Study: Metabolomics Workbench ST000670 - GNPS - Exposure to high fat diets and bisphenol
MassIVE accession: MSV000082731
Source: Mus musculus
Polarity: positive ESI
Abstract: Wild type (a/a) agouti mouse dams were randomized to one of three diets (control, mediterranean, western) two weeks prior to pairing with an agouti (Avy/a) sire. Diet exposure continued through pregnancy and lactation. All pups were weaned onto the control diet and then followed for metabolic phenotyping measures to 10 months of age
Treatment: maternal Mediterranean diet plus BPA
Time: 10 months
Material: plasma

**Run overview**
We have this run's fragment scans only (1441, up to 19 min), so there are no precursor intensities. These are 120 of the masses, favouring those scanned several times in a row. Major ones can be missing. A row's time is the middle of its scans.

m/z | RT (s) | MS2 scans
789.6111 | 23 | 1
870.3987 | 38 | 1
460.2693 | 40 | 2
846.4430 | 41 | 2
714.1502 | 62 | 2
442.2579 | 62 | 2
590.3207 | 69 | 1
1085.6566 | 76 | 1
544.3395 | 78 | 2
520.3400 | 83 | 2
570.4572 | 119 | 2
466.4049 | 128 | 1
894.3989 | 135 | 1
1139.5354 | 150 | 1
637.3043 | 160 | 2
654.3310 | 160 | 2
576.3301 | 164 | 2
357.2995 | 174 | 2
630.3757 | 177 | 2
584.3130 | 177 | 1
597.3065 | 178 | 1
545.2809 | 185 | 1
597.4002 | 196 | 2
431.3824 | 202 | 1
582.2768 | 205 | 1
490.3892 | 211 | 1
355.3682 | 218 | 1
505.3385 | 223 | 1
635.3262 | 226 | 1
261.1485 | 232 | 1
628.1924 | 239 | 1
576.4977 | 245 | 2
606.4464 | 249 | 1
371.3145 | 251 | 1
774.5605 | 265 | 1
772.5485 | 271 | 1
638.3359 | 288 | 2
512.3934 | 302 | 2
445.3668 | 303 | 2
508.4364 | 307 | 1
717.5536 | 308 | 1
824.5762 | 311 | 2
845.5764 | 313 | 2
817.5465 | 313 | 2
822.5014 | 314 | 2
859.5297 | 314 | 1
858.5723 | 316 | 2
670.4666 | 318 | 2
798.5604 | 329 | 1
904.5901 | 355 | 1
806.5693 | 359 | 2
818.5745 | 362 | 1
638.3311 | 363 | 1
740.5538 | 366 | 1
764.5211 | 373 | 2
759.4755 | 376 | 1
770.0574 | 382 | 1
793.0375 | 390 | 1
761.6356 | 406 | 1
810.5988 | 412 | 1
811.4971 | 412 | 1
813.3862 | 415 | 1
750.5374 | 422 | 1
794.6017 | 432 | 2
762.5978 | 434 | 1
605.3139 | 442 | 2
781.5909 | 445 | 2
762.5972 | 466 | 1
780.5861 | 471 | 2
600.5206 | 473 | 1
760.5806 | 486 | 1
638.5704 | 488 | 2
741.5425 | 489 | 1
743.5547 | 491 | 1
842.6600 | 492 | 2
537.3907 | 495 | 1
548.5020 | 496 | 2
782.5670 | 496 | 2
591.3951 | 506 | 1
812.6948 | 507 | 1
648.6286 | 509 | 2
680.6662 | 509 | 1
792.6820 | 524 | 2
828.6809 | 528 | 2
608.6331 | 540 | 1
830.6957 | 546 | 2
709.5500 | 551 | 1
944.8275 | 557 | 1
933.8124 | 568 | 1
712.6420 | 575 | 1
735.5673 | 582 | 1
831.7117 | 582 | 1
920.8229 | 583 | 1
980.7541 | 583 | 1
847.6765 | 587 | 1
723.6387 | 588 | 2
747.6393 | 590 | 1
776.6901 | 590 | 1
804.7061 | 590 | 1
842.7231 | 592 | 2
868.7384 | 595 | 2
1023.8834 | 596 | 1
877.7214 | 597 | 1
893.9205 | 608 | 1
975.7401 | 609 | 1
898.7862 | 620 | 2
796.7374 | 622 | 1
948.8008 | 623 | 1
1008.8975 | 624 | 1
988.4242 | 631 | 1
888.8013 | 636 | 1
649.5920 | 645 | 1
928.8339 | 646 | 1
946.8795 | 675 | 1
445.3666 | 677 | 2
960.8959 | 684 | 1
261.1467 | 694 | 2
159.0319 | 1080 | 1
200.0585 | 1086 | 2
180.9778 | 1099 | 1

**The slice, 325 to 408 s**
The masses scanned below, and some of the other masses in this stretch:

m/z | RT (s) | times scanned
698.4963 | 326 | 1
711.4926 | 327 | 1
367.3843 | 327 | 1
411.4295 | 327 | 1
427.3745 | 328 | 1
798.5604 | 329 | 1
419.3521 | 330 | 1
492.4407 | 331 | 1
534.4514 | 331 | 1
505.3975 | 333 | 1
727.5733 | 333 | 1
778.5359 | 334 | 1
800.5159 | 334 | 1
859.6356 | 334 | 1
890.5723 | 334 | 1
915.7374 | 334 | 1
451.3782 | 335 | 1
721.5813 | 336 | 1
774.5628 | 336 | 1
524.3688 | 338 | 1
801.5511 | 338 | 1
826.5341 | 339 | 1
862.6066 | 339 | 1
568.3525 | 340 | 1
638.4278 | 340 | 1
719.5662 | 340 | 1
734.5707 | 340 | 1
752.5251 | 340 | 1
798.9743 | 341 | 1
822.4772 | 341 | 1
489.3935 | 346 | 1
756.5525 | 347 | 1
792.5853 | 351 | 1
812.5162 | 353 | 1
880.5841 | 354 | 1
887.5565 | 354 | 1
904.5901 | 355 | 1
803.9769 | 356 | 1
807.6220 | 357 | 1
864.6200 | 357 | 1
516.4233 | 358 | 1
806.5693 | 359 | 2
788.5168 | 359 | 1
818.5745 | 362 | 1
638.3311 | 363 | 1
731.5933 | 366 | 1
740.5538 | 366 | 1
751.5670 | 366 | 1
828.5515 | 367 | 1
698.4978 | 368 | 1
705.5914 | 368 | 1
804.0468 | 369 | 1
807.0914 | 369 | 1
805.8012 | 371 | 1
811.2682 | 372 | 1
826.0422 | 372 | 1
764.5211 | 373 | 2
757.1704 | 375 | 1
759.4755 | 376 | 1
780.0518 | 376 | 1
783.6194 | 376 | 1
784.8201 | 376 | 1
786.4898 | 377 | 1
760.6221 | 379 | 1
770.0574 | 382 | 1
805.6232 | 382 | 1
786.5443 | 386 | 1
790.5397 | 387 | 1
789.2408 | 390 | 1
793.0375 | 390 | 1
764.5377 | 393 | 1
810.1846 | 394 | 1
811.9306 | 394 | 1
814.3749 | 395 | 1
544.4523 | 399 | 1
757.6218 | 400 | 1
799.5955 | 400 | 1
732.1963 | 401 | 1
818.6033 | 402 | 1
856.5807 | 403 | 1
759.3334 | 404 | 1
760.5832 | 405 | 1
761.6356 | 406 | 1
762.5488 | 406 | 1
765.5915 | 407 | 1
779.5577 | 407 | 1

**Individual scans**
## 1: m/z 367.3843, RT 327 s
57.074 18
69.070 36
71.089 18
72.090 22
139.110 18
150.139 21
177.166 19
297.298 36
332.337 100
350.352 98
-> By mass alone: 69.070 C5H9+. No confident formula. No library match.

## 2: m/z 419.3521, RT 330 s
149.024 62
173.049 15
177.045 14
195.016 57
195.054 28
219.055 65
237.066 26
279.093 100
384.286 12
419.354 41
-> Ion formula probably C27H47O3+. This spectrum alone may not be enough to confirm it. Some main peaks are unassigned, so the spectrum may be mixed.

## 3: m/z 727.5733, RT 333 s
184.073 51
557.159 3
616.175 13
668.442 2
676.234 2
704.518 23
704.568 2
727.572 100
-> sphingomyelin; SM 36:3;O2; C41H79N2O6P; [M+H]+.
Annotated peaks:
- 184.073 C5H15NO4P+
- 727.572 C41H80N2O6P+ precursor

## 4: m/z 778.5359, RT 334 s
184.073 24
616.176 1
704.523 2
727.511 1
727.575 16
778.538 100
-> Lipid: PC 36:6 (C44H76NO8P, [M+H]+).
Annotated peaks:
- 184.073 C5H15NO4P+
- 778.538 C44H77NO8P+ precursor

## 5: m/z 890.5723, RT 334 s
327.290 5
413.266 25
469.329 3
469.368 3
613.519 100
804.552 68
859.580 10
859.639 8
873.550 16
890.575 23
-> The ion is C46H85NO13P+. Likely class: Glycerophospholipids.
Annotated peaks:
- 327.290 C20H39O3+
- 613.519 C40H69O4+
- 873.550 C46H82O13P+ (loss of NH3)
- 890.575 C46H85NO13P+ precursor

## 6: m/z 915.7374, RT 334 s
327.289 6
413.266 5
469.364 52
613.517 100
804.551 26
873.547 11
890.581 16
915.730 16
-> The ion is C58H100NaO6+. This scan alone may not settle the call.
Annotated peaks:
- 327.289 C20H39O3+
- 413.266 C24H38NaO4+
- 469.364 C29H50NaO3+

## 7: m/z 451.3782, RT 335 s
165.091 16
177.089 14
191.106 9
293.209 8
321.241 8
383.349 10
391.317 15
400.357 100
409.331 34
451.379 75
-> Precursor loses C3H6 to 409.331. Candidate ion formulas, none certain: C28H51O4+, score 0.76. Top candidate: [M+H]+ of C28H50O4. Assuming C28H51O4+: assigned ions: 409.331 C25H45O4+, 321.241 C20H33O3+, 191.106 C12H15O2+, 165.091 C10H13O2+. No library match.

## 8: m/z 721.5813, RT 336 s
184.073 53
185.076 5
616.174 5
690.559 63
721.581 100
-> Ion formula probably C39H82N2O7P+. This scan alone may not settle the call.

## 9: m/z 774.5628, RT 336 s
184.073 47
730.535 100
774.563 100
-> A weak lead: PS O-36:2, C42H80NO9P, [M+H]+.
Annotated peaks:
- 184.073 C5H15NO4P+
- 730.535 C40H77NO8P+ (loss of C2H4O)
- 774.563 C42H81NO9P+ precursor

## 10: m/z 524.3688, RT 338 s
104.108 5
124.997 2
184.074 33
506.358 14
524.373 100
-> The ion is C26H55NO7P+. Likely class: Glycerophospholipids.
Annotated peaks:
- 104.108 C5H14NO+
- 184.074 C5H15NO4P+
- 506.358 C26H53NO6P+ (loss of H2O)
- 524.373 C26H55NO7P+ precursor

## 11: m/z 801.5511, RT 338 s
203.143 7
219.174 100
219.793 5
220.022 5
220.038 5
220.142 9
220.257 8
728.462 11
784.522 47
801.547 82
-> Tentatively Irganox 3114, CC(C)(C)c1cc(Cn2c(=O)n(Cc3cc(C(C)(C)C)c(O)c(C(C)(C)C)c3)c(=O)n(Cc3cc(C(C)(C)C)c(O)c(C(C)(C)C)c3)c2=O)cc(C(C)(C)C)c1O (C48H69N3O6, [M+NH4]+).
Possible structures for C48H69N3O6 [M+NH4]+ (probability):
- Irganox 3114, CC(C)(C)c1cc(Cn2c(=O)n(Cc3cc(C(C)(C)C)c(O)c(C(C)(C)C)c3)c(=O)n(Cc3cc(C(C)(C)C)c(O)c(C(C)(C)C)c3)c2=O)cc(C(C)(C)C)c1O 0.66
- something else 0.34
Annotated peaks:
- 203.143 C14H19O+
- 219.174 C15H23O+
- 728.462 C44H62N3O6+ (loss of C4H11N)
- 784.522 C48H70N3O6+ (loss of NH3)
- 801.547 C48H73N4O6+ precursor

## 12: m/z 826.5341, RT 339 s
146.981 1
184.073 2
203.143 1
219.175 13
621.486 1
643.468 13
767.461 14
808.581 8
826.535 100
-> Ion C46H78NNaO8P+, likely [M+Na]+ of C46H78NO8P; structure open. Likely class: Glycerophospholipids.
Annotated peaks:
- 146.981 C2H5NaO4P+
- 203.143 C14H19O+
- 219.175 C15H23O+
- 767.461 C43H69NaO8P+ (loss of C3H9N)
- 826.535 C46H78NNaO8P+ precursor

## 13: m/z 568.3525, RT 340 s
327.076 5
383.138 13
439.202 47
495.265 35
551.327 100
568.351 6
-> Ion C34H51NO4P+, likely [M+NH4]+ of C34H47O4P; structure open.
Possible structures for C34H47O4P [M+NH4]+ (probability):
- bis(2,4-ditert-butylphenyl) phenyl phosphate, CC(C)(C)c1ccc(OP(=O)(Oc2ccccc2)Oc2ccc(C(C)(C)C)cc2C(C)(C)C)c(C(C)(C)C)c1 0.22
- CC(C)(C)c1ccc(OP(=O)(Oc2ccc(C(C)(C)C)cc2)Oc2ccc(C(C)(C)C)cc2C(C)(C)C)cc1 (in silico) 0.12
- something else 0.66
Annotated peaks:
- 327.076 C18H16O4P+
- 439.202 C26H32O4P+
- 495.265 C30H40O4P+ (loss of C4H11N)
- 551.327 C34H48O4P+ (loss of NH3)
- 568.351 C34H51NO4P+ precursor

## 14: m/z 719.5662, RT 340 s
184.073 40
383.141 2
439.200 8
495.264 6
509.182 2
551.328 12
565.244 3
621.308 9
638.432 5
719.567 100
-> Ion formula probably C39H80N2O7P+. This scan alone may not settle the call.

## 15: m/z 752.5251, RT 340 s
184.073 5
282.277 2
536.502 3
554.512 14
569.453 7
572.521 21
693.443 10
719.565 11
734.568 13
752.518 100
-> Ion formula probably C40H76NNaO8P+.

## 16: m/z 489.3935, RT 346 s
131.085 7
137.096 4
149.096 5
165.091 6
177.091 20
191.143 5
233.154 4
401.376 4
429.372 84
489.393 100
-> The ion is C31H53O4+.
Annotated peaks:
- 131.085 C10H11+
- 137.096 C9H13O+
- 149.096 C10H13O+
- 165.091 C10H13O2+
- 177.091 C11H13O2+
- 191.143 C13H19O+
- 233.154 C15H21O2+
- 401.376 C28H49O+ (loss of C3H4O3)
- 429.372 C29H49O2+ (loss of C2H4O2)
- 489.393 C31H53O4+ precursor

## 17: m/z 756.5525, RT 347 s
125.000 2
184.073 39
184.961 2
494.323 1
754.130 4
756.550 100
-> phosphatidylcholine; PC 34:3; C42H78NO8P; [M+H]+.
Annotated peaks:
- 125.000 C2H6O4P+
- 184.073 C5H15NO4P+
- 756.550 C42H79NO8P+ precursor

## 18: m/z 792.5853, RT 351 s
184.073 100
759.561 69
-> Lipid: PC O-38:6 (C46H82NO7P, [M+H]+).
Annotated peaks:
- 184.073 C5H15NO4P+
- 759.561 C45H78NO6P+•

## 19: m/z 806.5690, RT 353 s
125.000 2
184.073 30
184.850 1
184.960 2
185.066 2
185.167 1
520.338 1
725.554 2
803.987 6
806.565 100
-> [M+H]+ of PC 38:6, C46H80NO8P (rule-based lipid annotation).
Annotated peaks:
- 125.000 C2H6O4P+
- 184.073 C5H15NO4P+
- 520.338 C26H51NO7P+
- 806.565 C46H81NO8P+ precursor

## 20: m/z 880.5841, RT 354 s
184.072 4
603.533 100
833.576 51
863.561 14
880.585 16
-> The ion is C45H87NO13P+.
Annotated peaks:
- 184.072 C5H15NO4P+
- 603.533 C39H71O4+
- 833.576 C44H84NO11P+•
- 863.561 C45H84O13P+ (loss of NH3)
- 880.585 C45H87NO13P+ precursor

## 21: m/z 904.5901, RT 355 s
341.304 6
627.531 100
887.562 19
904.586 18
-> Fragments are those of a phosphatidylinositol. Mass fits PI 38:4, C47H83O13P, as [M+NH4]+.
Annotated peaks:
- 341.304 C21H41O3+
- 887.562 C47H84O13P+ (loss of NH3)
- 904.586 C47H87NO13P+ precursor

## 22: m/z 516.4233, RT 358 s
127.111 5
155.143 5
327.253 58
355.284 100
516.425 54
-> Ion C29H58NO6+, likely [M+NH4]+ of C29H54O6; structure open. Likely class: Glycerolipids.
Annotated peaks:
- 127.111 C8H15O+
- 155.143 C10H19O+
- 327.253 C19H35O4+
- 355.284 C21H39O4+
- 516.425 C29H58NO6+ precursor

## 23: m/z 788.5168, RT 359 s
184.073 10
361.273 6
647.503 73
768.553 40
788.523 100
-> The ion is C45H75NO8P+.
Annotated peaks:
- 184.073 C5H15NO4P+
- 361.273 C23H37O3+
- 647.503 C43H67O4+
- 788.523 C45H75NO8P+ precursor

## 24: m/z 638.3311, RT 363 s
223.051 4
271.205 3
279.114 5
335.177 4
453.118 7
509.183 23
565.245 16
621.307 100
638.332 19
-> Precursor loses NH3 to 621.307. Candidate ion formulas, none certain: C28H52N3O11S+, score 0.13. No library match.

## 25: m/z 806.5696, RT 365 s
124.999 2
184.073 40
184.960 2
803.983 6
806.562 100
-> Lipid: PC 38:6 (C46H80NO8P, [M+H]+).
Annotated peaks:
- 124.999 C2H6O4P+
- 184.073 C5H15NO4P+
- 806.562 C46H81NO8P+ precursor

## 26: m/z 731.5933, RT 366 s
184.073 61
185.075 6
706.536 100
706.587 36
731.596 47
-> Ion formula probably C41H82N2O6P+. What was isolated is the M+2 isotope of that ion.

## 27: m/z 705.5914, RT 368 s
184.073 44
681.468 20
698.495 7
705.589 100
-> SM 34:0;O2, C39H81N2O6P, [M+H]+; sphingomyelin by its class-specific fragments.
Annotated peaks:
- 184.073 C5H15NO4P+
- 705.589 C39H82N2O6P+ precursor

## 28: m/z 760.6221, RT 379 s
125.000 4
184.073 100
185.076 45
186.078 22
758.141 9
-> [M+H]+ of PC O-35:1, C43H86NO7P (rule-based lipid annotation).
Annotated peaks:
- 184.073 C5H15NO4P+

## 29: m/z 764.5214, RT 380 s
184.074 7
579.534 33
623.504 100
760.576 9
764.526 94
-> The ion is C43H75NO8P+.
Annotated peaks:
- 184.074 C5H15NO4P+
- 579.534 C37H71O4+
- 623.504 C41H67O4+
- 764.526 C43H75NO8P+ precursor

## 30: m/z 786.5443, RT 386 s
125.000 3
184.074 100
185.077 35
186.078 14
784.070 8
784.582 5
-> Ion formula probably C42H78N2O9P+. What was isolated is the M+1 isotope of that ion.

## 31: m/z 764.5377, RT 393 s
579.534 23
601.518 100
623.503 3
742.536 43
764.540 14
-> Ion formula probably C40H79NO10P+. This scan alone may not settle the call.
Annotated peaks:
- 579.534 C37H71O4+
- 601.518 C39H69O4+
- 764.540 C40H79NO10P+ precursor

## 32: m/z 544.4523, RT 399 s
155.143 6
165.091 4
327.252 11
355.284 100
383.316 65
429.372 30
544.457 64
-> Ion C31H62NO6+, likely [M+NH4]+ of C31H58O6; structure open. Likely class: Glycerolipids.
Annotated peaks:
- 155.143 C10H19O+
- 327.252 C19H35O4+
- 355.284 C21H39O4+
- 383.316 C23H43O4+
- 429.372 C29H49O2+
- 544.457 C31H62NO6+ precursor

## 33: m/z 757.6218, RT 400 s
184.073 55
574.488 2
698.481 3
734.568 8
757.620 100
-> sphingomyelin; SM 38:2;O2; C43H85N2O6P; [M+H]+. Only the total of carbons and double bonds is known.
Annotated peaks:
- 184.073 C5H15NO4P+
- 757.620 C43H86N2O6P+ precursor

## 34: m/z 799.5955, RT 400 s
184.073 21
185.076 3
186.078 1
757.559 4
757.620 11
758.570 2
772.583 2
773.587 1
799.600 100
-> Ion formula probably C44H84N2O8P+.
Annotated peaks:
- 184.073 C5H15NO4P+
- 757.559 C42H80NO8P+•
- 758.570 C42H81NO8P+ (loss of C2H3N)
- 772.583 C43H83NO8P+ (loss of HCN)
- 799.600 C44H84N2O8P+ precursor

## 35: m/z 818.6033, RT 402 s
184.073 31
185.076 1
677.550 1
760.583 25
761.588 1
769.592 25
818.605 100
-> [M+H]+ of PC O-40:7, C48H84NO7P (rule-based lipid annotation).
Annotated peaks:
- 184.073 C5H15NO4P+
- 818.605 C48H85NO7P+ precursor

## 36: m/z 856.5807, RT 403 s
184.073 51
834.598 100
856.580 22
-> Ion formula probably C48H84NNaO8P+. This scan alone may not settle the call. Some main peaks are unassigned, so the spectrum may be mixed.

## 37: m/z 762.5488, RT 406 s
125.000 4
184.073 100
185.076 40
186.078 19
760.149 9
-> Ion formula probably C44H77NO7P+. Likely class: Glycerophospholipids.
Annotated peaks:
- 125.000 C2H6O4P+
- 184.073 C5H15NO4P+

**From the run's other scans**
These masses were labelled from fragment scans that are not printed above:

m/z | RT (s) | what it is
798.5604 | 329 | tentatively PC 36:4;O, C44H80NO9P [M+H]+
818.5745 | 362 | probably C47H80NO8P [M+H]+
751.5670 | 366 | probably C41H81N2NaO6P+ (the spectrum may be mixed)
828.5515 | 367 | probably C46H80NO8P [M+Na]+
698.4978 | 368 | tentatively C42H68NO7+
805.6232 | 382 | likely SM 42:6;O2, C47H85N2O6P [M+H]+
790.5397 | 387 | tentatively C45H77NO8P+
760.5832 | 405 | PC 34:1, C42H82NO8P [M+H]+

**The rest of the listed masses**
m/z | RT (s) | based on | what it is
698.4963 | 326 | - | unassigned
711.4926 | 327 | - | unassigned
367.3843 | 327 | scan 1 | unassigned
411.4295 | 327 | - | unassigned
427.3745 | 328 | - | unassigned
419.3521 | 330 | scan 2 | tentatively C27H47O3+ (the spectrum may be mixed)
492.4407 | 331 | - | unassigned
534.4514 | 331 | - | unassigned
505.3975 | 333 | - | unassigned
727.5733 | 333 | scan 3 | SM 36:3;O2, C41H79N2O6P [M+H]+
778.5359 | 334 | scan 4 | PC 36:6, C44H76NO8P [M+H]+
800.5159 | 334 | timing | probably [M+Na]+ of the molecule that gives 778.5359 (PC 36:6)
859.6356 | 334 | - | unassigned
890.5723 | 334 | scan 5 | C46H85NO13P+
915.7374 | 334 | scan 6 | probably C58H100NaO6+
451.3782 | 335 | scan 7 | unassigned
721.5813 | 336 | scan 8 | tentatively C39H82N2O7P+
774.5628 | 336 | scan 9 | tentatively PS O-36:2, C42H80NO9P [M+H]+
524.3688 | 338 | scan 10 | C26H55NO7P+
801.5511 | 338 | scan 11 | tentatively Irganox 3114, C48H69N3O6 [M+NH4]+, usually a lab contaminant
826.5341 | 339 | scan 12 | probably C46H78NO8P [M+Na]+
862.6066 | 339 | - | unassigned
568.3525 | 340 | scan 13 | probably C34H47O4P [M+NH4]+
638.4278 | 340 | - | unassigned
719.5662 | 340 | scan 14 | tentatively C39H80N2O7P+
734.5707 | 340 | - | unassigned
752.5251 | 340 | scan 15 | tentatively C40H76NNaO8P+
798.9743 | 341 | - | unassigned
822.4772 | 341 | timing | probably [M+K]+ of the molecule that gives 801.5511 (tentatively Irganox 3114), usually a lab contaminant
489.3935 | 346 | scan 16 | C31H53O4+
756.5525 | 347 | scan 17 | PC 34:3, C42H78NO8P [M+H]+
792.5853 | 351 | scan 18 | PC O-38:6, C46H82NO7P [M+H]+
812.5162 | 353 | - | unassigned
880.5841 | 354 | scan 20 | C45H87NO13P+
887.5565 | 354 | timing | probably [M+H]+ of the molecule that gives 904.5901 (PI 38:4)
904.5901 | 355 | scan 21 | PI 38:4, C47H83O13P [M+NH4]+
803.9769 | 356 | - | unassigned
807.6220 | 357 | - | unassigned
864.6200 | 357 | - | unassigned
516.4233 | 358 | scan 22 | probably C29H54O6 [M+NH4]+
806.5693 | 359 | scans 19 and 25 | PC 38:6, C46H80NO8P [M+H]+
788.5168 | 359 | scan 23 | C45H75NO8P+
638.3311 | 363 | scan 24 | unassigned
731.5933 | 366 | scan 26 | perhaps an isotope peak of C41H82N2O6P+
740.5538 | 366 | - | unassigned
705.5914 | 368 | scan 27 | SM 34:0;O2, C39H81N2O6P [M+H]+
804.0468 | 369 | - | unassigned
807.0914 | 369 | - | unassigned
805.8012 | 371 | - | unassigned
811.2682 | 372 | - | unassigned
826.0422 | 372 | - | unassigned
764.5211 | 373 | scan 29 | C43H75NO8P+
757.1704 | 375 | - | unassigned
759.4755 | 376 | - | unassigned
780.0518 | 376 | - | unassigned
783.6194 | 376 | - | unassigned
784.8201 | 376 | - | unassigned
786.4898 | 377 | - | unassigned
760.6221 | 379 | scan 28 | PC O-35:1, C43H86NO7P [M+H]+
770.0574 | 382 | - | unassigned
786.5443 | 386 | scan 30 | perhaps an isotope peak of C42H78N2O9P+
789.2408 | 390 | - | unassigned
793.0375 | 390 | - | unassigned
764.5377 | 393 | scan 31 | tentatively C40H79NO10P+
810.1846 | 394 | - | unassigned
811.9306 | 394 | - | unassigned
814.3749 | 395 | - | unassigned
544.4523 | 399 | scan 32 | probably C31H58O6 [M+NH4]+
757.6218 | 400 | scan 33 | SM 38:2;O2, C43H85N2O6P [M+H]+
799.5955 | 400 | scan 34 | tentatively C44H84N2O8P+
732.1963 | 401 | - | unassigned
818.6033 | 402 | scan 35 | PC O-40:7, C48H84NO7P [M+H]+
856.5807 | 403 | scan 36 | tentatively C48H84NNaO8P+ (the spectrum may be mixed)
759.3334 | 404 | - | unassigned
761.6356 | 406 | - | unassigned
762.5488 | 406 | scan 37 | tentatively C44H77NO7P+
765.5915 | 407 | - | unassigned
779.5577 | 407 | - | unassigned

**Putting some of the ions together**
- At 334 s, 2 masses probably come from one molecule, PC 36:6 (C44H76NO8P): 778.5359 [M+H]+ and 800.5159 [M+Na]+.
- At 338 s, 2 masses probably come from one molecule, tentatively Irganox 3114 (C48H69N3O6), usually a lab contaminant: 801.5511 [M+NH4]+ and 822.4772 [M+K]+.
- At 355 s, 2 masses probably come from one molecule, PI 38:4 (C47H83O13P): 904.5901 [M+NH4]+ and 887.5565 [M+H]+.